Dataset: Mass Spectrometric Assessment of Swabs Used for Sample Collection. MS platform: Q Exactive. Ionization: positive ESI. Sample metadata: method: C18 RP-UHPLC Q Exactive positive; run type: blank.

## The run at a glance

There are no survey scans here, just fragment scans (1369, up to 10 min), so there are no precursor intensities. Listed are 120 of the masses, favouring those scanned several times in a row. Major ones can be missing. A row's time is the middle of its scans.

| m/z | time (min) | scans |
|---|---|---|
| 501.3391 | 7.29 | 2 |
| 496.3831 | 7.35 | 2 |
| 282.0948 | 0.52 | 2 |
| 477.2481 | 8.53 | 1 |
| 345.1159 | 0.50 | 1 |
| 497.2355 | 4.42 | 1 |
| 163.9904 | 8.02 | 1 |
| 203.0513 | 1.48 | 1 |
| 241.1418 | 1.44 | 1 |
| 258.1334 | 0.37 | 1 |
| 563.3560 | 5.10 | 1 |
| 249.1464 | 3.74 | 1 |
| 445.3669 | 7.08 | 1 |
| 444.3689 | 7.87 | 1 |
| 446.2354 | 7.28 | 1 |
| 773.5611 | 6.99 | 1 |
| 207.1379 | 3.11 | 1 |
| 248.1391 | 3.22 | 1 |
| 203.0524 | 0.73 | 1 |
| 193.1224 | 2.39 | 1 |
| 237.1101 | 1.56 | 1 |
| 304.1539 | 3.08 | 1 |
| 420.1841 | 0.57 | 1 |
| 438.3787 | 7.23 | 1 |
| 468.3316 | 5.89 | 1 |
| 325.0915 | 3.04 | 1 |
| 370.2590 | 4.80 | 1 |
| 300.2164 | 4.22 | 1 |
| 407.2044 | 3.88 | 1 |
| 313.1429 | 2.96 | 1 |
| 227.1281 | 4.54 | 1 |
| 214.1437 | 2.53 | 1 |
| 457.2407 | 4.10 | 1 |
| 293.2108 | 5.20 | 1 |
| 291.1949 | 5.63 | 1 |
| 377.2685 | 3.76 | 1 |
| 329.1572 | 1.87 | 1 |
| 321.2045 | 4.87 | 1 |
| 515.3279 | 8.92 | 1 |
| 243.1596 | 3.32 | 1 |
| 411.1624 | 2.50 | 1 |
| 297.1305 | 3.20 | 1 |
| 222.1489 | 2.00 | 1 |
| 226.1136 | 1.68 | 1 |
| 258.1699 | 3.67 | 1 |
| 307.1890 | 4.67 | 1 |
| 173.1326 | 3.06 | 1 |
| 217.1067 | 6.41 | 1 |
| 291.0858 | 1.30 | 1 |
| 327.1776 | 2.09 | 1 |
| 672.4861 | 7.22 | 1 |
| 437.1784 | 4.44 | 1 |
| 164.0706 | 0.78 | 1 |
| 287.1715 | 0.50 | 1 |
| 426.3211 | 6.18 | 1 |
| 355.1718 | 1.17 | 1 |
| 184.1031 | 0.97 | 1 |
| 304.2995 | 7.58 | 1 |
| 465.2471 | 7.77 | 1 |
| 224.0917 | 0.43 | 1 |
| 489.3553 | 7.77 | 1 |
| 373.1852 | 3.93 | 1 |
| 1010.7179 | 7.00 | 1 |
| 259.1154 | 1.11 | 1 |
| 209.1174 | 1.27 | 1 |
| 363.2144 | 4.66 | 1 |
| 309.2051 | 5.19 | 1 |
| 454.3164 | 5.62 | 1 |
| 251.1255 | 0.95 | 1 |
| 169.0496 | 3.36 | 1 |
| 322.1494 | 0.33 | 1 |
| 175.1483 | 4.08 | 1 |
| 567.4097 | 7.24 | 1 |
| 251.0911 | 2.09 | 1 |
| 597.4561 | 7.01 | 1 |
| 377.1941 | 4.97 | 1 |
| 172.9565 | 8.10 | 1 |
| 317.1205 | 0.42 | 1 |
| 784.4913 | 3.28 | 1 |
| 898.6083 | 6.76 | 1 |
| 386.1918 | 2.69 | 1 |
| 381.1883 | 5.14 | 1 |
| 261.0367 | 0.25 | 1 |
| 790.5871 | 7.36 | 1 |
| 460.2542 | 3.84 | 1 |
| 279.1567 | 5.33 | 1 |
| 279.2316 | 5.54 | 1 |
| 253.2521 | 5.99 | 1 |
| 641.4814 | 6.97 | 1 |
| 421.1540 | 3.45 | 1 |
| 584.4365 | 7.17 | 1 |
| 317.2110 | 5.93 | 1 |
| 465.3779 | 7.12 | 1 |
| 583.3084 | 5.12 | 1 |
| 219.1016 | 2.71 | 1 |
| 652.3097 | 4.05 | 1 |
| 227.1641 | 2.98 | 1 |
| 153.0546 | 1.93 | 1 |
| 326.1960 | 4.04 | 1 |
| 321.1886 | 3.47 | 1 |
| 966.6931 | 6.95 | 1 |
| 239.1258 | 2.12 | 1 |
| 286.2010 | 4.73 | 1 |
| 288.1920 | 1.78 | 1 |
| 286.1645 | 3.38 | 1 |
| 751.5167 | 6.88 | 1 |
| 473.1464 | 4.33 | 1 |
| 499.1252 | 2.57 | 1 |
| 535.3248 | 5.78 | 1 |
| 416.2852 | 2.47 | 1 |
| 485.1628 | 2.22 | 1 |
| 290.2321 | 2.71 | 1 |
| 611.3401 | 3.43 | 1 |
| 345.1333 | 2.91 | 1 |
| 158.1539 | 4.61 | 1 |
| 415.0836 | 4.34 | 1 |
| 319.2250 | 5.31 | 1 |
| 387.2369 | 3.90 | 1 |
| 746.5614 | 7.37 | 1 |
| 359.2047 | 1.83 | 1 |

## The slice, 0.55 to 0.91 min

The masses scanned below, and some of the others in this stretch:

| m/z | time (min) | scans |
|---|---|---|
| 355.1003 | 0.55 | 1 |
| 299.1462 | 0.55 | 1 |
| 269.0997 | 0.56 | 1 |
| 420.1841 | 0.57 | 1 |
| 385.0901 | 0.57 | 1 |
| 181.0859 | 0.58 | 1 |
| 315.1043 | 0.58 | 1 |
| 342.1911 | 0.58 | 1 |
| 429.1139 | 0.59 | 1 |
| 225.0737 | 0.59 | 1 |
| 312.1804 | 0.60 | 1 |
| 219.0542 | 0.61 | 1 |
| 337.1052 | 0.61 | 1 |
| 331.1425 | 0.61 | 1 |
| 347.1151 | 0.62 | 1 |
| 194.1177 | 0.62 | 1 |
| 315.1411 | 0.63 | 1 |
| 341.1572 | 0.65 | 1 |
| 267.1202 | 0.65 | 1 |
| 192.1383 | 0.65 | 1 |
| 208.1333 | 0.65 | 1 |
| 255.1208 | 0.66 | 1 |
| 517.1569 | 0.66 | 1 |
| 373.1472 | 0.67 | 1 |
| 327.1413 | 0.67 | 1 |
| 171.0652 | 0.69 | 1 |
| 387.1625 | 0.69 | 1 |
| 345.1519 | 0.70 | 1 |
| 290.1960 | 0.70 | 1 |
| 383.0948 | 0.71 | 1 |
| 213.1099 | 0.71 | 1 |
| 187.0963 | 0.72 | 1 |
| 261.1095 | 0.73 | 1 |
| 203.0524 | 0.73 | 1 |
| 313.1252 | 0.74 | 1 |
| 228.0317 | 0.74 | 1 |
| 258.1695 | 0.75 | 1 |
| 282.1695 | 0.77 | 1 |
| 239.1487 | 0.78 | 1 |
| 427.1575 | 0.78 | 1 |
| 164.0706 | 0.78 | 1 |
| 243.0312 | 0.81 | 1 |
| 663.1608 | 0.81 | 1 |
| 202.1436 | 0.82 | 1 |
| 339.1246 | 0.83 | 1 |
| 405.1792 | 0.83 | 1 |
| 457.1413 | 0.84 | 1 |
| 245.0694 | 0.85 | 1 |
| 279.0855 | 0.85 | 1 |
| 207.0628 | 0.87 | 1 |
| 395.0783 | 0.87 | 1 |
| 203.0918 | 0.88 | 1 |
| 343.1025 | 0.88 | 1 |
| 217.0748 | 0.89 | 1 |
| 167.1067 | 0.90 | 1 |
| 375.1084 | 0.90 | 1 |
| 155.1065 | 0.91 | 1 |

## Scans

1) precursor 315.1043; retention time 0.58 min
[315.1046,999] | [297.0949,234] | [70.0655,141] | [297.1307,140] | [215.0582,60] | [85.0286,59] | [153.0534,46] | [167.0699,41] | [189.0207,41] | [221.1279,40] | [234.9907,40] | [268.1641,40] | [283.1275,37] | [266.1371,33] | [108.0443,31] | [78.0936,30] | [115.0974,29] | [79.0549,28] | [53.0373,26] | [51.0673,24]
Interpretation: Neutral losses: H2O to 297.0949. By mass alone: 115.0974 C4H11N4+, 108.0443 C6H6NO+, 85.0286 C4H5O2+, 70.0655 C4H8N+.

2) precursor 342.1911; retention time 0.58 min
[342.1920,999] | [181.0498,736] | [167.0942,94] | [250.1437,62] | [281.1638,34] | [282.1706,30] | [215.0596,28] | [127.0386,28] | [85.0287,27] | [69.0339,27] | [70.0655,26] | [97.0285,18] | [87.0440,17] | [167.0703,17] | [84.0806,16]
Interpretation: Best ion formula, uncertain: C17H28NO6+. This spectrum alone may not be enough to confirm it. Confidence 0.51.
Fragment ions: 167.0942 C9H13NO2+• | 181.0498 C9H9O4+ loss of C8H19NO2 | 250.1437 C14H20NO3+ loss of C3H8O3 | 282.1706 C15H24NO4+ loss of C2H4O2 | 342.1920 C17H28NO6+ precursor

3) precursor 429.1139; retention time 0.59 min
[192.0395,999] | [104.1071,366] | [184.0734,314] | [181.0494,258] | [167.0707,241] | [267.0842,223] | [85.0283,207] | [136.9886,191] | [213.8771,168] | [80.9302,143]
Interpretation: By mass alone: 167.0707 C9H11O3+, 104.1071 C5H14NO+, 85.0283 C4H5O2+.

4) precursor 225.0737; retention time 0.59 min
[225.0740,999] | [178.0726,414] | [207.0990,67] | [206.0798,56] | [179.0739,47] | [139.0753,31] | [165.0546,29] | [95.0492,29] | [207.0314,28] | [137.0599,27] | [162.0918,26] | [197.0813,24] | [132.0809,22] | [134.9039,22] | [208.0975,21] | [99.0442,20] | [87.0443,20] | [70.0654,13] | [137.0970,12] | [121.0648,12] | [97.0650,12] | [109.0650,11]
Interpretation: Best ion formula, uncertain: C9H14NaO5+. Another ion of the same compound would help confirm this.

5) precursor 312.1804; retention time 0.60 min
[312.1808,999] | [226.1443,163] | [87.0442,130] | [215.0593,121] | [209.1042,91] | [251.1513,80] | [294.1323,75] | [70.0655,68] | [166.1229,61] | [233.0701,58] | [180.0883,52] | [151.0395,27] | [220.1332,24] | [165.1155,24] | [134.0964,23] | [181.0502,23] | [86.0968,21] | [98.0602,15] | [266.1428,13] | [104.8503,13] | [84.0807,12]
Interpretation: Neutral losses: C6H10O4 to 166.1229. By mass alone: 166.1229 C10H16NO+, 134.0964 C9H12N+, 98.0602 C5H8NO+, 87.0442 C4H7O2+, 86.0968 C5H12N+, 84.0807 C5H10N+, 70.0655 C4H8N+.

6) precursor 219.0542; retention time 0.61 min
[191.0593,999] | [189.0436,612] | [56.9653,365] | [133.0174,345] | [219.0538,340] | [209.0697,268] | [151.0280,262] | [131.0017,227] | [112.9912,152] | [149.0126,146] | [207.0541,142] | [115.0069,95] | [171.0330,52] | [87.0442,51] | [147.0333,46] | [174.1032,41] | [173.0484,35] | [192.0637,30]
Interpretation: Reads as calcium adduct ion (CaC7H15O5+). Confidence 0.96.

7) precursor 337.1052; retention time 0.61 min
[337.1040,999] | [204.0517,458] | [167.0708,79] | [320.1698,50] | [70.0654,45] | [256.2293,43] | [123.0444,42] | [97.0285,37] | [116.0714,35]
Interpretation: By mass alone: 167.0708 C9H11O3+, 123.0444 C7H7O2+, 97.0285 C5H5O2+, 70.0654 C4H8N+.

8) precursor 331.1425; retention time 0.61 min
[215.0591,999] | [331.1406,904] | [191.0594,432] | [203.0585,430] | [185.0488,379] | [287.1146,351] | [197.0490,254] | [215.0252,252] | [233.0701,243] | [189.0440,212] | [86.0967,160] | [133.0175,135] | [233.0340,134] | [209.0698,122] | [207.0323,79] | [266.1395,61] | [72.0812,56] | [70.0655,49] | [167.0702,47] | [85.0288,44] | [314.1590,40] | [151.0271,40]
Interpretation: By mass alone: 86.0967 C5H12N+, 72.0812 C4H10N+.

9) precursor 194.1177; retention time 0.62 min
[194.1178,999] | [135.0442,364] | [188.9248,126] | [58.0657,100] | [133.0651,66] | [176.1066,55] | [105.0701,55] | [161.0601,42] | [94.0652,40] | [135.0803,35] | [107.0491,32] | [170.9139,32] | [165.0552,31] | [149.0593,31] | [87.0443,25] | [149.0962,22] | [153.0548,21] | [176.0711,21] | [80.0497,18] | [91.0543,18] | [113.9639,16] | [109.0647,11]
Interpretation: Likely formula C11H15NO2 ([M+H]+, ion C11H16NO2+). Confidence 0.81.
Fragment ions: 58.0657 C3H8N+ loss of C8H8O2 | 80.0497 C5H6N+ loss of C6H10O2 | 87.0443 C4H7O2+ loss of C7H9N | 91.0543 C7H7+ loss of C4H9NO2 | 94.0652 C6H8N+ loss of C5H8O2 | 105.0701 C8H9+ loss of C3H7NO2 | 107.0491 C7H7O+ loss of C4H9NO | 133.0651 C9H9O+ loss of C2H7NO | 135.0442 C8H7O2+ loss of C3H9N | 135.0803 C9H11O+ loss of C2H5NO | 149.0593 C9H9O2+ loss of C2H7N | 149.0962 C10H13O+ loss of CH3NO | 176.1066 C11H14NO+ loss of H2O | 194.1178 C11H16NO2+ precursor

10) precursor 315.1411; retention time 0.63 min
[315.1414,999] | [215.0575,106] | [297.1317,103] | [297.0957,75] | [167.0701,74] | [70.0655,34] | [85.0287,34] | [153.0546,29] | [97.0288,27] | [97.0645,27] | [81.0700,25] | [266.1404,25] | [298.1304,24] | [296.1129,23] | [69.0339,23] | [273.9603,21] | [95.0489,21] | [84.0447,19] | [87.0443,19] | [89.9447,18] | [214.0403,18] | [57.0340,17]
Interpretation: Neutral losses: H2O to 297.1317. By mass alone: 97.0645 C6H9O+, 97.0288 C5H5O2+, 95.0489 C6H7O+, 87.0443 C4H7O2+, 85.0287 C4H5O2+, 84.0447 C4H6NO+, 81.0700 C6H9+, 70.0655 C4H8N+, 69.0339 C4H5O+, 57.0340 C3H5O+.

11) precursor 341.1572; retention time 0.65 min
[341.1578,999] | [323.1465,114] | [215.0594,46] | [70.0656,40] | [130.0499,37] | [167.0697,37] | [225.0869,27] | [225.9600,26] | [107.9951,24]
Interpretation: Neutral losses: H2O to 323.1465. By mass alone: 130.0499 C5H8NO3+, 70.0656 C4H8N+.

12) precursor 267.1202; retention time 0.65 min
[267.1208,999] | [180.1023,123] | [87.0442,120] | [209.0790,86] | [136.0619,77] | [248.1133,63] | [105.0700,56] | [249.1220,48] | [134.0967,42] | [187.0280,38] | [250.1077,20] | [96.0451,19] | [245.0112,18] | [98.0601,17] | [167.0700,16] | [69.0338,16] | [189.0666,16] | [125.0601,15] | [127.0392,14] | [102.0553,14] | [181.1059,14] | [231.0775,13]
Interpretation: Best ion formula, uncertain: C12H20NaO5+. A better scan would help confirm this.

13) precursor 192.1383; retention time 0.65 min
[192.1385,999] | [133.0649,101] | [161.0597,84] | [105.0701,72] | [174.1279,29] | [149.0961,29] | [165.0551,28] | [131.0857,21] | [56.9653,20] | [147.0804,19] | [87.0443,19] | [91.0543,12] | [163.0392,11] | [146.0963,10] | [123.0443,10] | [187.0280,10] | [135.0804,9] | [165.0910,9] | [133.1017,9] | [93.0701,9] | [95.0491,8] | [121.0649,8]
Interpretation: Likely formula C12H17NO ([M+H]+, ion C12H18NO+). Confidence 0.71.
Fragment ions: 91.0543 C7H7+ loss of C5H11NO | 93.0701 C7H9+ loss of C5H9NO | 95.0491 C6H7O+ loss of C6H11N | 105.0701 C8H9+ loss of C4H9NO | 121.0649 C8H9O+ loss of C4H9N | 131.0857 C10H11+ loss of C2H7NO | 133.0649 C9H9O+ loss of C3H9N | 133.1017 C10H13+ loss of C2H5NO | 135.0804 C9H11O+ loss of C3H7N | 146.0963 C10H12N+ loss of C2H6O | 147.0804 C10H11O+ loss of C2H7N | 149.0961 C10H13O+ loss of C2H5N | 174.1279 C12H16N+ loss of H2O | 192.1385 C12H18NO+ precursor

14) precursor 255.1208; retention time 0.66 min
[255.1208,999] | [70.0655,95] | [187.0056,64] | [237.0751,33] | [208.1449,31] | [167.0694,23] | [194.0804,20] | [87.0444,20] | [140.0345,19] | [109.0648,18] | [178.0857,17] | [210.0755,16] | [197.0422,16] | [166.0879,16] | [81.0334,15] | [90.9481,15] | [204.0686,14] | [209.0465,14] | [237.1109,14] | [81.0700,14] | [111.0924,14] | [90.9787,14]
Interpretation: Neutral losses: H2O to 237.1109. By mass alone: 109.0648 C7H9O+, 87.0444 C4H7O2+, 81.0700 C6H9+, 81.0334 C5H5O+, 70.0655 C4H8N+.

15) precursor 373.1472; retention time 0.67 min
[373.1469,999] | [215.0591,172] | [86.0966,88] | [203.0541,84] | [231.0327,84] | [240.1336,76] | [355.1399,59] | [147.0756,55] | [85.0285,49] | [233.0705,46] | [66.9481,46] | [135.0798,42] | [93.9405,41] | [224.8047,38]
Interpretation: By mass alone: 86.0966 C5H12N+, 85.0285 C4H5O2+.

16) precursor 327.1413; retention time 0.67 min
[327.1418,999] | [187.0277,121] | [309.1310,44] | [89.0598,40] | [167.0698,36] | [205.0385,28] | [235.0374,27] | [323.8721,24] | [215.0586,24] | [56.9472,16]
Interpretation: Neutral losses: H2O to 309.1310. By mass alone: 89.0598 C4H9O2+.

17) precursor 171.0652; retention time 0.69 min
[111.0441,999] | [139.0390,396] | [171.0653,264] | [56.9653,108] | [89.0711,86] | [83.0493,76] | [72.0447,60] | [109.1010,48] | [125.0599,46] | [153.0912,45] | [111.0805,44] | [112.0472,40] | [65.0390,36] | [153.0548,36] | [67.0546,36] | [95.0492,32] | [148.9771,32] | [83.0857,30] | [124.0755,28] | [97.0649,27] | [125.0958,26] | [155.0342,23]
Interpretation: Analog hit: 3,4-Dihydroxymandelic acid | O=C(O)C(O)c1ccc(O)c(O)c1 | [M+H-H2O]+ | delta +4.0313 | +H4. That gives C8H11O4+. The scaffold is a hypothesis.
Fragment ions: 65.0390 C5H5+ loss of C3H6O4 | 83.0493 C5H7O+ loss of C3H4O3 | 95.0492 C6H7O+ loss of C2H4O3 | 97.0649 C6H9O+ loss of C2H2O3 | 111.0441 C6H7O2+ loss of C2H4O2 | 125.0599 C7H9O2+ loss of CH2O2 | 139.0390 C7H7O3+ loss of CH4O | 153.0548 C8H9O3+ loss of H2O | 171.0653 C8H11O4+ precursor

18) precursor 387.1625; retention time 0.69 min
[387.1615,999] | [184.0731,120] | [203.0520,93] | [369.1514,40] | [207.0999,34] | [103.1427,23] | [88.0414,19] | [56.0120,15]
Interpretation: Neutral losses: H2O to 369.1514, C6H12O6 to 207.0999.

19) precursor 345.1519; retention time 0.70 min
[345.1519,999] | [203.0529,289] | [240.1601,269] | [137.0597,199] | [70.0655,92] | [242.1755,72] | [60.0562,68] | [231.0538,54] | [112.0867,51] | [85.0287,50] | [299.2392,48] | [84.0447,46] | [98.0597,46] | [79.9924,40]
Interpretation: By mass alone: 112.0867 C5H10N3+, 98.0597 C5H8NO+, 85.0287 C4H5O2+, 84.0447 C4H6NO+, 70.0655 C4H8N+.

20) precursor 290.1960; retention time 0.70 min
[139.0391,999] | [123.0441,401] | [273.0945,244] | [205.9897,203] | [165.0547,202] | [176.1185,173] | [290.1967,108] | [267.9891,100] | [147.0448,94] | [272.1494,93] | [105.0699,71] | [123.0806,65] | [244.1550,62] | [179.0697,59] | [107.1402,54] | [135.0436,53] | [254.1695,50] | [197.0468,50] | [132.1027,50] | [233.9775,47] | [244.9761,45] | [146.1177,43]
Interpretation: Best ion formula, uncertain: C14H28NO5+. This spectrum alone may not be enough to confirm it. Confidence 0.60.
Fragment ions: 105.0699 C8H9+ | 123.0441 C7H7O2+ | 123.0806 C8H11O+ | 135.0436 C8H7O2+ | 139.0391 C7H7O3+ | 147.0448 C9H7O2+ | 244.1550 C12H22NO4+ loss of C2H6O | 290.1967 C14H28NO5+ precursor

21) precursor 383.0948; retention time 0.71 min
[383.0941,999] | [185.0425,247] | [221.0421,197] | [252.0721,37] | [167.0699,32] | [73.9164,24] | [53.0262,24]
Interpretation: Likely formula C15H20O10 ([M+Na]+, ion C15H20NaO10+). Confidence 0.98.
Fragment ions: 167.0699 C9H11O3+ | 185.0425 C6H10NaO5+ loss of C9H10O5 | 221.0421 C9H10NaO5+ loss of C6H10O5 | 383.0941 C15H20NaO10+ precursor
Candidates for C15H20O10 [M+Na]+, with the chance of each: 0.11 Benzoic acid + 1O, 2MeO, O-Hex, COc1cc(C(=O)OC2OC(CO)C(O)C(O)C2O)cc(OC)c1O | 0.10 Glucosyringic acid, COc1cc(C(=O)O)cc(OC)c1OC1OC(CO)C(O)C(O)C1O | 0.05 COc1cc(C(=O)OC2OC(CO)C(O)C(O)C2O)cc(O)c1OC | 0.74 other

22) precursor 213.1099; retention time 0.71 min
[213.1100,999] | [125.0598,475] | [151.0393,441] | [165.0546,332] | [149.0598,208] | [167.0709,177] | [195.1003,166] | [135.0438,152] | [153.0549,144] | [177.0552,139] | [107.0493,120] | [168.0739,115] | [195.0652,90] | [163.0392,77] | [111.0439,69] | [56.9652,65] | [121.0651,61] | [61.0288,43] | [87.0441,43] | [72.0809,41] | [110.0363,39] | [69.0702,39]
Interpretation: Best ion formula, uncertain: C9H18NaO4+. This spectrum alone may not be enough to confirm it.

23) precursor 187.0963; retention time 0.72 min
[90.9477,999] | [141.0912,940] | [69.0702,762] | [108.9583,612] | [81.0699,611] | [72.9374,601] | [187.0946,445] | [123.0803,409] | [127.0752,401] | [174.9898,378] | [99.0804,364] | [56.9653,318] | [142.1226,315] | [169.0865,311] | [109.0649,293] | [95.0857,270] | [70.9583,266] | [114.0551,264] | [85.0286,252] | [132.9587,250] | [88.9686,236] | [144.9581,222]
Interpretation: Likely formula C9H14O4 ([M+H]+, ion C9H15O4+).

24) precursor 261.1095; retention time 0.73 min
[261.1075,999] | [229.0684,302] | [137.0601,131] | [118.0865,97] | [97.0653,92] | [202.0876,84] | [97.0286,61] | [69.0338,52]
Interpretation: By mass alone: 137.0601 C8H9O2+, 118.0865 C5H12NO2+, 97.0653 C6H9O+, 97.0286 C5H5O2+, 69.0338 C4H5O+.

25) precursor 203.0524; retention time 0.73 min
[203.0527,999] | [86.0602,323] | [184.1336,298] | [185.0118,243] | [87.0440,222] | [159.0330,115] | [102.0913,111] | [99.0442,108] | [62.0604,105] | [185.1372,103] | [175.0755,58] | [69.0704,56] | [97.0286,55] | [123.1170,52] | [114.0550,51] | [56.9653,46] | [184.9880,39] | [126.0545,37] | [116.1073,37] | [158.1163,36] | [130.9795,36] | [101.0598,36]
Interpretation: Best ion formula, uncertain: C6H12NaO6+.

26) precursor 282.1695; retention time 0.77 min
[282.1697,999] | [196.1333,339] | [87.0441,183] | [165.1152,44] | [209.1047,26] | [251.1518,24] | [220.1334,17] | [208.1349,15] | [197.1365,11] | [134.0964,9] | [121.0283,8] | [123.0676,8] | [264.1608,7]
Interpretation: The ion is C15H24NO4+. Confidence 0.99.
Fragment ions: 87.0441 C4H7O2+ loss of C11H17NO2 | 165.1152 C10H15NO+• | 196.1333 C11H18NO2+ loss of C4H6O2 | 220.1334 C13H18NO2+ loss of C2H6O2 | 282.1697 C15H24NO4+ precursor

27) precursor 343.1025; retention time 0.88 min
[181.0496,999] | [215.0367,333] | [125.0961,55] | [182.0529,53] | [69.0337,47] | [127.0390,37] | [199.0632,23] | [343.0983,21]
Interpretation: The ion is C15H19O9+. Confidence 1.00.
Fragment ions: 69.0337 C4H5O+ | 125.0961 C8H13O+ | 181.0496 C9H9O4+ loss of C6H10O5

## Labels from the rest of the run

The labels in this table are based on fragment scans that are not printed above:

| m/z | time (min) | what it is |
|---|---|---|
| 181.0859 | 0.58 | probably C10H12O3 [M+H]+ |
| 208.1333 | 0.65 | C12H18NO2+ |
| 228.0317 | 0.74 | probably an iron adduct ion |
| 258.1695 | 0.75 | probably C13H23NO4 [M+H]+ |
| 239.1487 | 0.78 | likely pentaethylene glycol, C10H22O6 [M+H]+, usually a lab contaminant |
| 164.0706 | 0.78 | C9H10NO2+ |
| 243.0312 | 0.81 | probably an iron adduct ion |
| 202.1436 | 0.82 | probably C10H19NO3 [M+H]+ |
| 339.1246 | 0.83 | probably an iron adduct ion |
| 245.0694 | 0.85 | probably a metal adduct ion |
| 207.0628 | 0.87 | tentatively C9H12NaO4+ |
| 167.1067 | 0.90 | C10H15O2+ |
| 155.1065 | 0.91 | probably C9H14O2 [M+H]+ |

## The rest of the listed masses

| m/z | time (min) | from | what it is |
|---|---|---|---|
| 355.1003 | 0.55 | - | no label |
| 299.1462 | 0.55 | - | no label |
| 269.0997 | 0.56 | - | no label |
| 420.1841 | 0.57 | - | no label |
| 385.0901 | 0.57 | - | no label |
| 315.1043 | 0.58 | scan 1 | no label |
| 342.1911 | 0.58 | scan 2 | tentatively C17H28NO6+ |
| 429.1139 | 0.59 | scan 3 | no label |
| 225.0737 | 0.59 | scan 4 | tentatively C9H14NaO5+ |
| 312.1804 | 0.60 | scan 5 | no label |
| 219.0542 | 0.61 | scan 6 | probably a calcium adduct ion |
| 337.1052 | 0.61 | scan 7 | no label |
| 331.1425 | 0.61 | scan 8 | no label |
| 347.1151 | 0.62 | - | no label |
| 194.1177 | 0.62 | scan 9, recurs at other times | probably C11H15NO2 [M+H]+ (perhaps background, or a peak's tail) |
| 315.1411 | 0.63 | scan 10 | no label |
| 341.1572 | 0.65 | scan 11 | no label |
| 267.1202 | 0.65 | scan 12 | tentatively C12H20NaO5+ |
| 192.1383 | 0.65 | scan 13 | probably C12H17NO [M+H]+ |
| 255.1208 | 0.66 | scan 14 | no label |
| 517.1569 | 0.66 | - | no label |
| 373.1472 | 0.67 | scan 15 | no label |
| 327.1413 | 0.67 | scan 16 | no label |
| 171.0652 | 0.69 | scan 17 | C8H11O4+ |
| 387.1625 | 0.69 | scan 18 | no label |
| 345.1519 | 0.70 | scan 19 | no label |
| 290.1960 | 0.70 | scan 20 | tentatively C14H28NO5+ |
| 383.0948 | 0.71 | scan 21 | probably C15H20O10 [M+Na]+ |
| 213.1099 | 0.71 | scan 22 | tentatively C9H18NaO4+ |
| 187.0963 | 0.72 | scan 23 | probably C9H14O4 [M+H]+ |
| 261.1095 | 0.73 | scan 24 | no label |
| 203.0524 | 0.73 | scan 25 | tentatively C6H12NaO6+ |
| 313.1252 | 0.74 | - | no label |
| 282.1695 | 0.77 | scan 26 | C15H24NO4+ |
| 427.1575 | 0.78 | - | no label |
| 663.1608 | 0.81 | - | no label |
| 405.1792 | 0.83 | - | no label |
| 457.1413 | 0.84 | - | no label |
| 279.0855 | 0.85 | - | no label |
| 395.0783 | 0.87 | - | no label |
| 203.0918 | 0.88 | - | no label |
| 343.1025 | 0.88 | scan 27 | C15H19O9+ |
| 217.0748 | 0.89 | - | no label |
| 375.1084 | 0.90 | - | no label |